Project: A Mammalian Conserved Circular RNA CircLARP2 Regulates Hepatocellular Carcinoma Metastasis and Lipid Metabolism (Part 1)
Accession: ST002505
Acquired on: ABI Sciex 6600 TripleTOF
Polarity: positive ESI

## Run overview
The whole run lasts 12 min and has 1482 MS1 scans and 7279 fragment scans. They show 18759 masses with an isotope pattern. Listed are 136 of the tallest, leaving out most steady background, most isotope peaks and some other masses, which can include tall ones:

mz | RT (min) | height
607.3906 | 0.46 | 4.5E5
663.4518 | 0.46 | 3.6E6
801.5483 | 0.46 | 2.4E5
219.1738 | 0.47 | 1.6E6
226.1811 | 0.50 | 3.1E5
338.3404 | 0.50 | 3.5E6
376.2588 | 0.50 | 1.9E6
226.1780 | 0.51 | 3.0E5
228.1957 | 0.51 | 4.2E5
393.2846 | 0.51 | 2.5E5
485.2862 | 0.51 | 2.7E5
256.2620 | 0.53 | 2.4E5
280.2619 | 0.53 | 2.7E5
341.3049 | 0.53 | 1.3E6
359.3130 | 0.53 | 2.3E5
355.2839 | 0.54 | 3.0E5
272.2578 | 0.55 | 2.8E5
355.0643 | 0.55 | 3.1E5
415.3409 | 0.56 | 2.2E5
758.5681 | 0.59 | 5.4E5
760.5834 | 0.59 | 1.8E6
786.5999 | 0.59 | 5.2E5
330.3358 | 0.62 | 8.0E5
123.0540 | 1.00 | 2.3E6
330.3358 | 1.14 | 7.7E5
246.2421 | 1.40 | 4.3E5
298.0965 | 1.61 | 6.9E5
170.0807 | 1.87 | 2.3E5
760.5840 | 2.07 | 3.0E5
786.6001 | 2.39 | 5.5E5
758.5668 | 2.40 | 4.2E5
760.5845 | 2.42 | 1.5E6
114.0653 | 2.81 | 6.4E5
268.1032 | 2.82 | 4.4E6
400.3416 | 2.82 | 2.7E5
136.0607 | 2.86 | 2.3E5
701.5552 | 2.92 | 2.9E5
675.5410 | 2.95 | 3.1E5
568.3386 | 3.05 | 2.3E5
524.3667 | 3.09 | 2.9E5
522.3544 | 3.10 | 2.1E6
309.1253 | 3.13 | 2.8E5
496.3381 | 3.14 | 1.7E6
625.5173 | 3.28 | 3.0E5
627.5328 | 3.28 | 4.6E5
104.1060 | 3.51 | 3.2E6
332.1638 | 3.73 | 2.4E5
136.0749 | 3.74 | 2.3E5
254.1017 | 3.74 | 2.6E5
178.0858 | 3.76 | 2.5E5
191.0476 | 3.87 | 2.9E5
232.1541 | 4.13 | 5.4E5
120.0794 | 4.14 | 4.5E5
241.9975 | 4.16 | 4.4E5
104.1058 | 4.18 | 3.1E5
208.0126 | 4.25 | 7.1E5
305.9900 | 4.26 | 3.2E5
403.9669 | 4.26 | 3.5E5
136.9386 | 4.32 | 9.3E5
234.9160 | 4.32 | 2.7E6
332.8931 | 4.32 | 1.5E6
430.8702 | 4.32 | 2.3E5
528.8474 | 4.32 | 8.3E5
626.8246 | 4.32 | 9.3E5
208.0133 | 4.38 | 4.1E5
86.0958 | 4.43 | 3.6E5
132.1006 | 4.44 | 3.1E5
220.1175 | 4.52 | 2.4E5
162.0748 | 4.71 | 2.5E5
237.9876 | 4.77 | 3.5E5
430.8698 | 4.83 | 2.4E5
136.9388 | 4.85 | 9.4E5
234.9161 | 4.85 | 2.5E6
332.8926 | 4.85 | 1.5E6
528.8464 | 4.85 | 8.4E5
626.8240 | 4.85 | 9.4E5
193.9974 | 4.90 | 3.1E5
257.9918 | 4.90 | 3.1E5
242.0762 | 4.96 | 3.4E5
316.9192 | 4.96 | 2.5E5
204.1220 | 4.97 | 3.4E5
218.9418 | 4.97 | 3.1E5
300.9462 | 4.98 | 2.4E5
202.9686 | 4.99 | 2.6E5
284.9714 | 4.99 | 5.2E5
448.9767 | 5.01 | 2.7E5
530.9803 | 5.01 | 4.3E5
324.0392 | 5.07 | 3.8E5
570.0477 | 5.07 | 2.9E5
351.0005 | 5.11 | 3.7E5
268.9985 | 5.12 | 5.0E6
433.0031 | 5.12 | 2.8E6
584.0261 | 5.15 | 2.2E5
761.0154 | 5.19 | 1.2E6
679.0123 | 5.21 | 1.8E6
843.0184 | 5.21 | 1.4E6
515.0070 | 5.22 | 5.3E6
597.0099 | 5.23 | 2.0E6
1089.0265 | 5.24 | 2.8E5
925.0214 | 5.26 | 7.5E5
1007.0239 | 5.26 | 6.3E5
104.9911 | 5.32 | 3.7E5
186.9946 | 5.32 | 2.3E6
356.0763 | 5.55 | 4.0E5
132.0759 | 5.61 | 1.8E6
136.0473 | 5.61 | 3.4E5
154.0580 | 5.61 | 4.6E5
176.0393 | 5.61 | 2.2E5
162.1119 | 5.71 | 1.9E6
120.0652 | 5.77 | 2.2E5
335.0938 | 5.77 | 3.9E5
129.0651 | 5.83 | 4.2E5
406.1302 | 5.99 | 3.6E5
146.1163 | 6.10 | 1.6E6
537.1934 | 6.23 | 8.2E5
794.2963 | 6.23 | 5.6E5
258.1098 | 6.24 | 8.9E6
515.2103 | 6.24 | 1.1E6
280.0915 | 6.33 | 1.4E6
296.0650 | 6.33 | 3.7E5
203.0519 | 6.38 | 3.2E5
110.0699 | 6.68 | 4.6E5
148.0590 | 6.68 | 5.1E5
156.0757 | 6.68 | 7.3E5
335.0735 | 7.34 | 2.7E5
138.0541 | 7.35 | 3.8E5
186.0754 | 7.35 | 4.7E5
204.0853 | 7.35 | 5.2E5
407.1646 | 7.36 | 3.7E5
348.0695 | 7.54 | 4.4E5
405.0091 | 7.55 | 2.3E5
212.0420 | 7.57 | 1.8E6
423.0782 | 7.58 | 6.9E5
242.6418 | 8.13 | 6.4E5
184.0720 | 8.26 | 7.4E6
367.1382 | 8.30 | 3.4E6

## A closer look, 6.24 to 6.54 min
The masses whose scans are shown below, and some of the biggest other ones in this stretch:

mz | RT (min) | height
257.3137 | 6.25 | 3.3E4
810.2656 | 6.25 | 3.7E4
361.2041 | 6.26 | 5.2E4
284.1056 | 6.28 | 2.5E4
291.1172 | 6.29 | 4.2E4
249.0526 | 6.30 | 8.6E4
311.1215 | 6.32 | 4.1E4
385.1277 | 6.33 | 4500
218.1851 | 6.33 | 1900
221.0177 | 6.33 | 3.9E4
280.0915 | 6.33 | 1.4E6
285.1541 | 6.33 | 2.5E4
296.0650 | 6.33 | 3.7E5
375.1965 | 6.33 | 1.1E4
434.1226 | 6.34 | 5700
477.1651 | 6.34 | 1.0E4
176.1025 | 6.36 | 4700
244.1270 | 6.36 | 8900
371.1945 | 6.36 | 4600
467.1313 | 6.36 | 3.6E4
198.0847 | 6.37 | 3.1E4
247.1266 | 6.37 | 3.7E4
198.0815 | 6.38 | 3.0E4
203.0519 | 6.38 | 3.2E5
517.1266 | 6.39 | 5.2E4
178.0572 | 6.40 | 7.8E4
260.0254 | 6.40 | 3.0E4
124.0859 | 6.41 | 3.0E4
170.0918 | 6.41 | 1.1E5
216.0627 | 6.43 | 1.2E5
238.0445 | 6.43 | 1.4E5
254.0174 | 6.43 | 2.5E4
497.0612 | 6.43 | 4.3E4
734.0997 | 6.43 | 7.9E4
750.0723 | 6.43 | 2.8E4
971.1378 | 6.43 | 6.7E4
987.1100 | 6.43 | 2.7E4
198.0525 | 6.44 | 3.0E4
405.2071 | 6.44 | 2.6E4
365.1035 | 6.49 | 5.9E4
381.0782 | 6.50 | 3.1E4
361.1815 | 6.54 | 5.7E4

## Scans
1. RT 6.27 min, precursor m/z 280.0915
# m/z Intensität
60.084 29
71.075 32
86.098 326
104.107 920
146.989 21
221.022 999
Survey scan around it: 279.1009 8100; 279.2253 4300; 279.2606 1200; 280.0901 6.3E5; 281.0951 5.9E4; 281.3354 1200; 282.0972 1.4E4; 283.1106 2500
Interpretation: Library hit: Glycero-3-phosphocholine; C8H20NO6P; [M+Na]+; C[N+](C)(C)CCOP(=O)([O-])OCC(O)CO. Belongs to Lipids and lipid-like molecules / Glycerophospholipids.
Fragment ions: 104.107 C5H14NO+ choline | 86.098 C5H12N+

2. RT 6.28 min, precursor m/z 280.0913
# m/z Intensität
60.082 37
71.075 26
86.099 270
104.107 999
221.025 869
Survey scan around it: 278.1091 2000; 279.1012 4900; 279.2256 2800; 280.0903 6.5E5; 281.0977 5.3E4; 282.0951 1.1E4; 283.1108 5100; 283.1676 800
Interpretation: Putatively Glycero-3-phosphocholine (C8H20NO6P, [M+Na]+): C[N+](C)(C)CCOP(=O)([O-])OCC(O)CO No standard was run, so an isomer is possible. (Lipids and lipid-like molecules / Glycerophospholipids).
Fragment ions: 104.107 C5H14NO+ choline | 60.082 C3H10N+ protonated trimethylamine

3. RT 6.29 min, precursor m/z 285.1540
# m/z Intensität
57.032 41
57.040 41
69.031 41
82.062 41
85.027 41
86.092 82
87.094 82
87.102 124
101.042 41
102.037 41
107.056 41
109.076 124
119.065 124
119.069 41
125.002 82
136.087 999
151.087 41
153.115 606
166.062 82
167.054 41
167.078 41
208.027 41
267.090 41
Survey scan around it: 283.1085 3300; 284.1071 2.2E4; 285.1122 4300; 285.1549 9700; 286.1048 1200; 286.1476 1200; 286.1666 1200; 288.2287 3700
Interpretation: Best ion formula, uncertain: C12H21N4O4+. This ion alone may not settle the call. Confidence 0.64.
Fragment ions: 151.087 C8H11N2O+ | 136.087 C7H10N3+ | 119.069 C5H11O3+ | 109.076 C6H9N2+

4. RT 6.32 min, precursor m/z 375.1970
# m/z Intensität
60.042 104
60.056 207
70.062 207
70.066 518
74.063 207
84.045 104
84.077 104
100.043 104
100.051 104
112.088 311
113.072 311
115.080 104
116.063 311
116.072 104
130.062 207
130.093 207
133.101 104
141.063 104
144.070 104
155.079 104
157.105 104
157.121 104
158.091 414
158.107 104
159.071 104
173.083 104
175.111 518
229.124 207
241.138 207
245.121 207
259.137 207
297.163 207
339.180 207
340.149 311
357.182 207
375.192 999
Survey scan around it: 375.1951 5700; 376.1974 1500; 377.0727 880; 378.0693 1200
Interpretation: By mass alone: 113.072 C5H9N2O+, 84.045 C4H6NO+, 70.066 C4H8N+.

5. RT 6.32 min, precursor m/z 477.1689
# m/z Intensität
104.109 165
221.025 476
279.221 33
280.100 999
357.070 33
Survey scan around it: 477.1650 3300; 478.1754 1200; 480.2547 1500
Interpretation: Candidate ion formulas, none certain: C19H29N2O12+, score 0.08.

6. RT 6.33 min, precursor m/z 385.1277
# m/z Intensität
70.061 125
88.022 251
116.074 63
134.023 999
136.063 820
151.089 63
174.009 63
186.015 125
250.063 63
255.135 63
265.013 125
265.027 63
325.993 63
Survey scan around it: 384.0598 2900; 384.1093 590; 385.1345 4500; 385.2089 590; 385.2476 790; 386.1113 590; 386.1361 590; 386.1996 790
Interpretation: [M+H]+ of C14H20N6O5S, probably S-adenosylhomocysteine, Nc1ncnc2c1ncn2C1OC(CSCCC(N)C(=O)O)C(O)C1O. Confidence 0.88. Class: 5'-deoxyribonucleosides.
Fragment ions: 265.027 C11H9N2O4S+ | 250.063 C11H12N3O2S+ | 186.015 C5H4N3O5+ | 151.089 C5H15N2OS+ | 134.023 C7H4NO2+ | 88.022 C3H6NS+
Candidates for C14H20N6O5S [M+H]+, with the chance of each: S-adenosylhomocysteine, Nc1ncnc2c1ncn2C1OC(CSCCC(N)C(=O)O)C(O)C1O 0.88 | not listed 0.12

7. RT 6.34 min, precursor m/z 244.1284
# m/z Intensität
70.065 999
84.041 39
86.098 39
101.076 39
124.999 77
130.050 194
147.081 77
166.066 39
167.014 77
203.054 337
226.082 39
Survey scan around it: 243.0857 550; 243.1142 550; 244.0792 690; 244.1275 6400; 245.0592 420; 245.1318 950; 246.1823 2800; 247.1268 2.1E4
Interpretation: Likely Pro-Gln, NC(=O)CCC(NC(=O)C1CCCN1)C(=O)O or a close isomer (C10H17N3O4, [M+H]+). Confidence 0.78. Class: Carboxylic acids and derivatives. A better scan would help confirm this.
Fragment ions: 130.050 C5H8NO3+ | 124.999 C4HN2O3+ | 70.065 C4H8N+

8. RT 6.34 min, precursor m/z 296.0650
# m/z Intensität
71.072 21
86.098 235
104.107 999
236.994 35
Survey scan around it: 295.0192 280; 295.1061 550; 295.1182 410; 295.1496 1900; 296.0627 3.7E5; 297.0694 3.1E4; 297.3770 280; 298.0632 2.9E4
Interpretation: Appears at about the same time as scan 1, and the two masses fit one molecule, C8H20NO6P, as [M+Na]+ there and [M+K]+ here. [M+K]+ of C8H20NO6P, probably Glycero-3-phosphocholine, C[N+](C)(C)CCOP(=O)([O-])OCC(O)CO. Confidence 0.86. Class: Glycerophospholipids.
Fragment ions: 104.107 C5H14NO+ choline | 86.098 C5H12N+
Candidates for C8H20NO6P [M+K]+, with the chance of each: Glycero-3-phosphocholine, C[N+](C)(C)CCOP(=O)([O-])OCC(O)CO 0.86 | not listed 0.14

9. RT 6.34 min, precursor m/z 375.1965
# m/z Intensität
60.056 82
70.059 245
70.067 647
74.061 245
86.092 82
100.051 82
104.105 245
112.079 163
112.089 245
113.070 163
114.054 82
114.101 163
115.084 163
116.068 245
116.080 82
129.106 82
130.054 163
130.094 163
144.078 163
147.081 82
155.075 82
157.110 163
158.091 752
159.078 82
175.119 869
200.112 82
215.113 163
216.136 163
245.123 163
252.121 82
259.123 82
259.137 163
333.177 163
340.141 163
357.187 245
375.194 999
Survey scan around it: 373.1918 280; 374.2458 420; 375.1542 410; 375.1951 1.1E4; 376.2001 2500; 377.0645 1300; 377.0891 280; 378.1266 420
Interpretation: Losses from the precursor: H2O to 357.187. By mass alone: 74.061 C3H8NO+.

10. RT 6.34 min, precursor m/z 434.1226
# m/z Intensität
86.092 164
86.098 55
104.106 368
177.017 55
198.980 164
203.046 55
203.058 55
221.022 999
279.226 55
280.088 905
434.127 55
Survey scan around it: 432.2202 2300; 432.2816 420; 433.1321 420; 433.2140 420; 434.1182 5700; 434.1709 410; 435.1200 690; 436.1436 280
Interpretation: By mass alone: 104.106 C5H14NO+, 86.098 C5H12N+.

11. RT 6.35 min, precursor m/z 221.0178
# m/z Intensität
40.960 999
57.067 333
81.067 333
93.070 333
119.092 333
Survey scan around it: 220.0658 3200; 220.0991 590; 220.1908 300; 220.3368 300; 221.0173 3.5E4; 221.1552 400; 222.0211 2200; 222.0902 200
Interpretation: Ion formula C5H11NaO6P+; adduct and structure open. May be an in-source fragment. Much of the strong signal is not assigned to this ion.

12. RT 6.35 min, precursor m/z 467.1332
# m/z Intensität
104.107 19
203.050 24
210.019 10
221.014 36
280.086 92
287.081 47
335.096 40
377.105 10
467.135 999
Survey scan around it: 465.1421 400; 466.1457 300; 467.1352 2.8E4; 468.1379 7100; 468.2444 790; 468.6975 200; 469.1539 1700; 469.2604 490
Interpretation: Candidate ion formulas, none certain: C17H27N2O11S+, score 0.15. By mass alone: 104.107 C5H14NO+.

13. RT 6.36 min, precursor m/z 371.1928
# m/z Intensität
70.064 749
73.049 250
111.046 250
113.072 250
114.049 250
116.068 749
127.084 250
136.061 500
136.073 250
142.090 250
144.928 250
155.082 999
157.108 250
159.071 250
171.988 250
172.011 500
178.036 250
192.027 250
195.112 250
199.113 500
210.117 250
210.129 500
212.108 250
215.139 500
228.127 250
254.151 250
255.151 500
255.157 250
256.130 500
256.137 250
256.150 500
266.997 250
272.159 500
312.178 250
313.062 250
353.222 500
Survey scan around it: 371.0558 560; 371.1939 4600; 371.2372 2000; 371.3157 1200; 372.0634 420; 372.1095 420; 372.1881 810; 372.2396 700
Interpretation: By mass alone: 113.072 C5H9N2O+, 70.064 C4H8N+.

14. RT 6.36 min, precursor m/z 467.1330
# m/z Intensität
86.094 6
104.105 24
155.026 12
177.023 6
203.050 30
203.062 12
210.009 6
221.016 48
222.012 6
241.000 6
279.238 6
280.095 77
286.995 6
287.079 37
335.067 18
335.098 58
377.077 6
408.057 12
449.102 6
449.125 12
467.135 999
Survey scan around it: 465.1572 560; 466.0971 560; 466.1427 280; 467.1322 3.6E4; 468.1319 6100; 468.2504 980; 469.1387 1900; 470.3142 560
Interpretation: Losses from the precursor: H2O to 449.125, C3H9N to 408.057.

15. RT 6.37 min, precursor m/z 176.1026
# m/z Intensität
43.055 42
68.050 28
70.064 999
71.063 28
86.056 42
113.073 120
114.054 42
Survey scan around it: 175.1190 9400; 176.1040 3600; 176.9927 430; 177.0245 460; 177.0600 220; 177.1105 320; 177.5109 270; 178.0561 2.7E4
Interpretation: Best ion formula, uncertain: C6H14N3O3+. This spectrum alone may not be enough to confirm it.

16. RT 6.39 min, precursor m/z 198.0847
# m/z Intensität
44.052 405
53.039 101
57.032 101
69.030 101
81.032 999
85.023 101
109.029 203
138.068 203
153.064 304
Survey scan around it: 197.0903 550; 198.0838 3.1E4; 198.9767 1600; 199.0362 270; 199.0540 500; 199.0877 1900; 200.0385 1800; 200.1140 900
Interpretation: [M+Na]+ of C6H13N3O3, probably Citrulline, NC(=O)NCCCC(N)C(=O)O. Confidence 0.86. Class: Carboxylic acids and derivatives. This ion alone may not settle the call.
Fragment ions: 153.064 C5H10N2NaO2+ | 81.032 C3H6NaO+ | 53.039 C4H5+

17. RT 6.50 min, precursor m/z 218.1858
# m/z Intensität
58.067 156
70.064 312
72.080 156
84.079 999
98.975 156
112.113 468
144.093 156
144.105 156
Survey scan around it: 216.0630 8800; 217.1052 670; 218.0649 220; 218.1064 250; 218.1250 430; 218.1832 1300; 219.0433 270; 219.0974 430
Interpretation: Best ion formula, uncertain: C10H24N3O2+. This spectrum alone may not be enough to confirm it. Confidence 0.59. The spectrum may be mixed.
Fragment ions: 112.113 C7H14N+ | 84.079 C5H10N+ | 72.080 C4H10N+

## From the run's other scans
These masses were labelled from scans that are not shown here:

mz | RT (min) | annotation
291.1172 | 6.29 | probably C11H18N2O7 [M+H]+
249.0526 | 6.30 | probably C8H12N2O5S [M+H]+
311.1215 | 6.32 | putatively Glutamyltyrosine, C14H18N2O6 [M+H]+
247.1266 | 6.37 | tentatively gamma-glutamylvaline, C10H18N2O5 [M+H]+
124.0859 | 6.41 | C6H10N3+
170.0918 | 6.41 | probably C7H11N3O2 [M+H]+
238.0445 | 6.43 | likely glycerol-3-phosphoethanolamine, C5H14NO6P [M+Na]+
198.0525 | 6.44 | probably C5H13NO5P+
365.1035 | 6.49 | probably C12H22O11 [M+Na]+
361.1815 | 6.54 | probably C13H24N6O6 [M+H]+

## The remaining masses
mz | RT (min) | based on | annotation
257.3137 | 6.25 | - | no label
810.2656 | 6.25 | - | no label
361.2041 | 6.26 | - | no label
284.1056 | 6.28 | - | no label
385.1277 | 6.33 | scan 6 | likely S-adenosylhomocysteine, C14H20N6O5S [M+H]+
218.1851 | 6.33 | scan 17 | tentatively C10H24N3O2+ (the spectrum may be mixed)
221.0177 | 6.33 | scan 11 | probably C5H11NaO6P+ (the spectrum may be mixed)
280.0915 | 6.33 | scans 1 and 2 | putatively Glycero-3-phosphocholine, C8H20NO6P [M+Na]+
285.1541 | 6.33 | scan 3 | tentatively C12H21N4O4+
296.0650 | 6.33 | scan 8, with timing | probably [M+K]+ of the molecule that gives 280.0915 (putatively Glycero-3-phosphocholine)
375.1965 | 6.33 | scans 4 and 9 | no label
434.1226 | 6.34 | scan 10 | no label
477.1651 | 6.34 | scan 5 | no label
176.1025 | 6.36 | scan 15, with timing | probably [M+H]+ of the molecule that gives 198.0847 (likely Citrulline)
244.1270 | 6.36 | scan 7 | likely Pro-Gln or an isomer, C10H17N3O4 [M+H]+
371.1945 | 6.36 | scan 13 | no label
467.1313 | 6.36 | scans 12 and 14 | no label
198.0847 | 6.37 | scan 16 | likely Citrulline, C6H13N3O3 [M+Na]+
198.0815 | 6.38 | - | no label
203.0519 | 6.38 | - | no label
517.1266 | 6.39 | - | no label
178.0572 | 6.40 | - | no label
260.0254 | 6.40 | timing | probably [M+2Na-H]+ of the molecule that gives 238.0445 (likely glycerol-3-phosphoethanolamine)
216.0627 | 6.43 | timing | probably [M+H]+ of the molecule that gives 238.0445 (likely glycerol-3-phosphoethanolamine)
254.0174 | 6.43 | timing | probably [M+K]+ of the molecule that gives 238.0445 (likely glycerol-3-phosphoethanolamine)
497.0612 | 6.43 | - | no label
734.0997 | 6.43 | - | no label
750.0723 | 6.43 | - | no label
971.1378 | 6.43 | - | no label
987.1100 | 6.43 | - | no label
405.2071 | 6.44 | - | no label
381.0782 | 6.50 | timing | probably [M+K]+ of the molecule that gives 365.1035 (C12H22O11)

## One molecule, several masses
- At 6.33 min, 2 masses probably come from one molecule, putatively Glycero-3-phosphocholine (C8H20NO6P): 280.0915 [M+Na]+ and 296.0650 [M+K]+.
- At 6.37 min, 2 masses probably come from one molecule, likely Citrulline (C6H13N3O3): 198.0847 [M+Na]+ and 176.1025 [M+H]+.
- At 6.43 min, 4 masses probably come from one molecule, likely glycerol-3-phosphoethanolamine (C5H14NO6P): 238.0445 [M+Na]+, 216.0627 [M+H]+, 254.0174 [M+K]+ and 260.0254 [M+2Na-H]+.
- At 6.49 min, 2 masses probably come from one molecule, C12H22O11: 365.1035 [M+Na]+ and 381.0782 [M+K]+.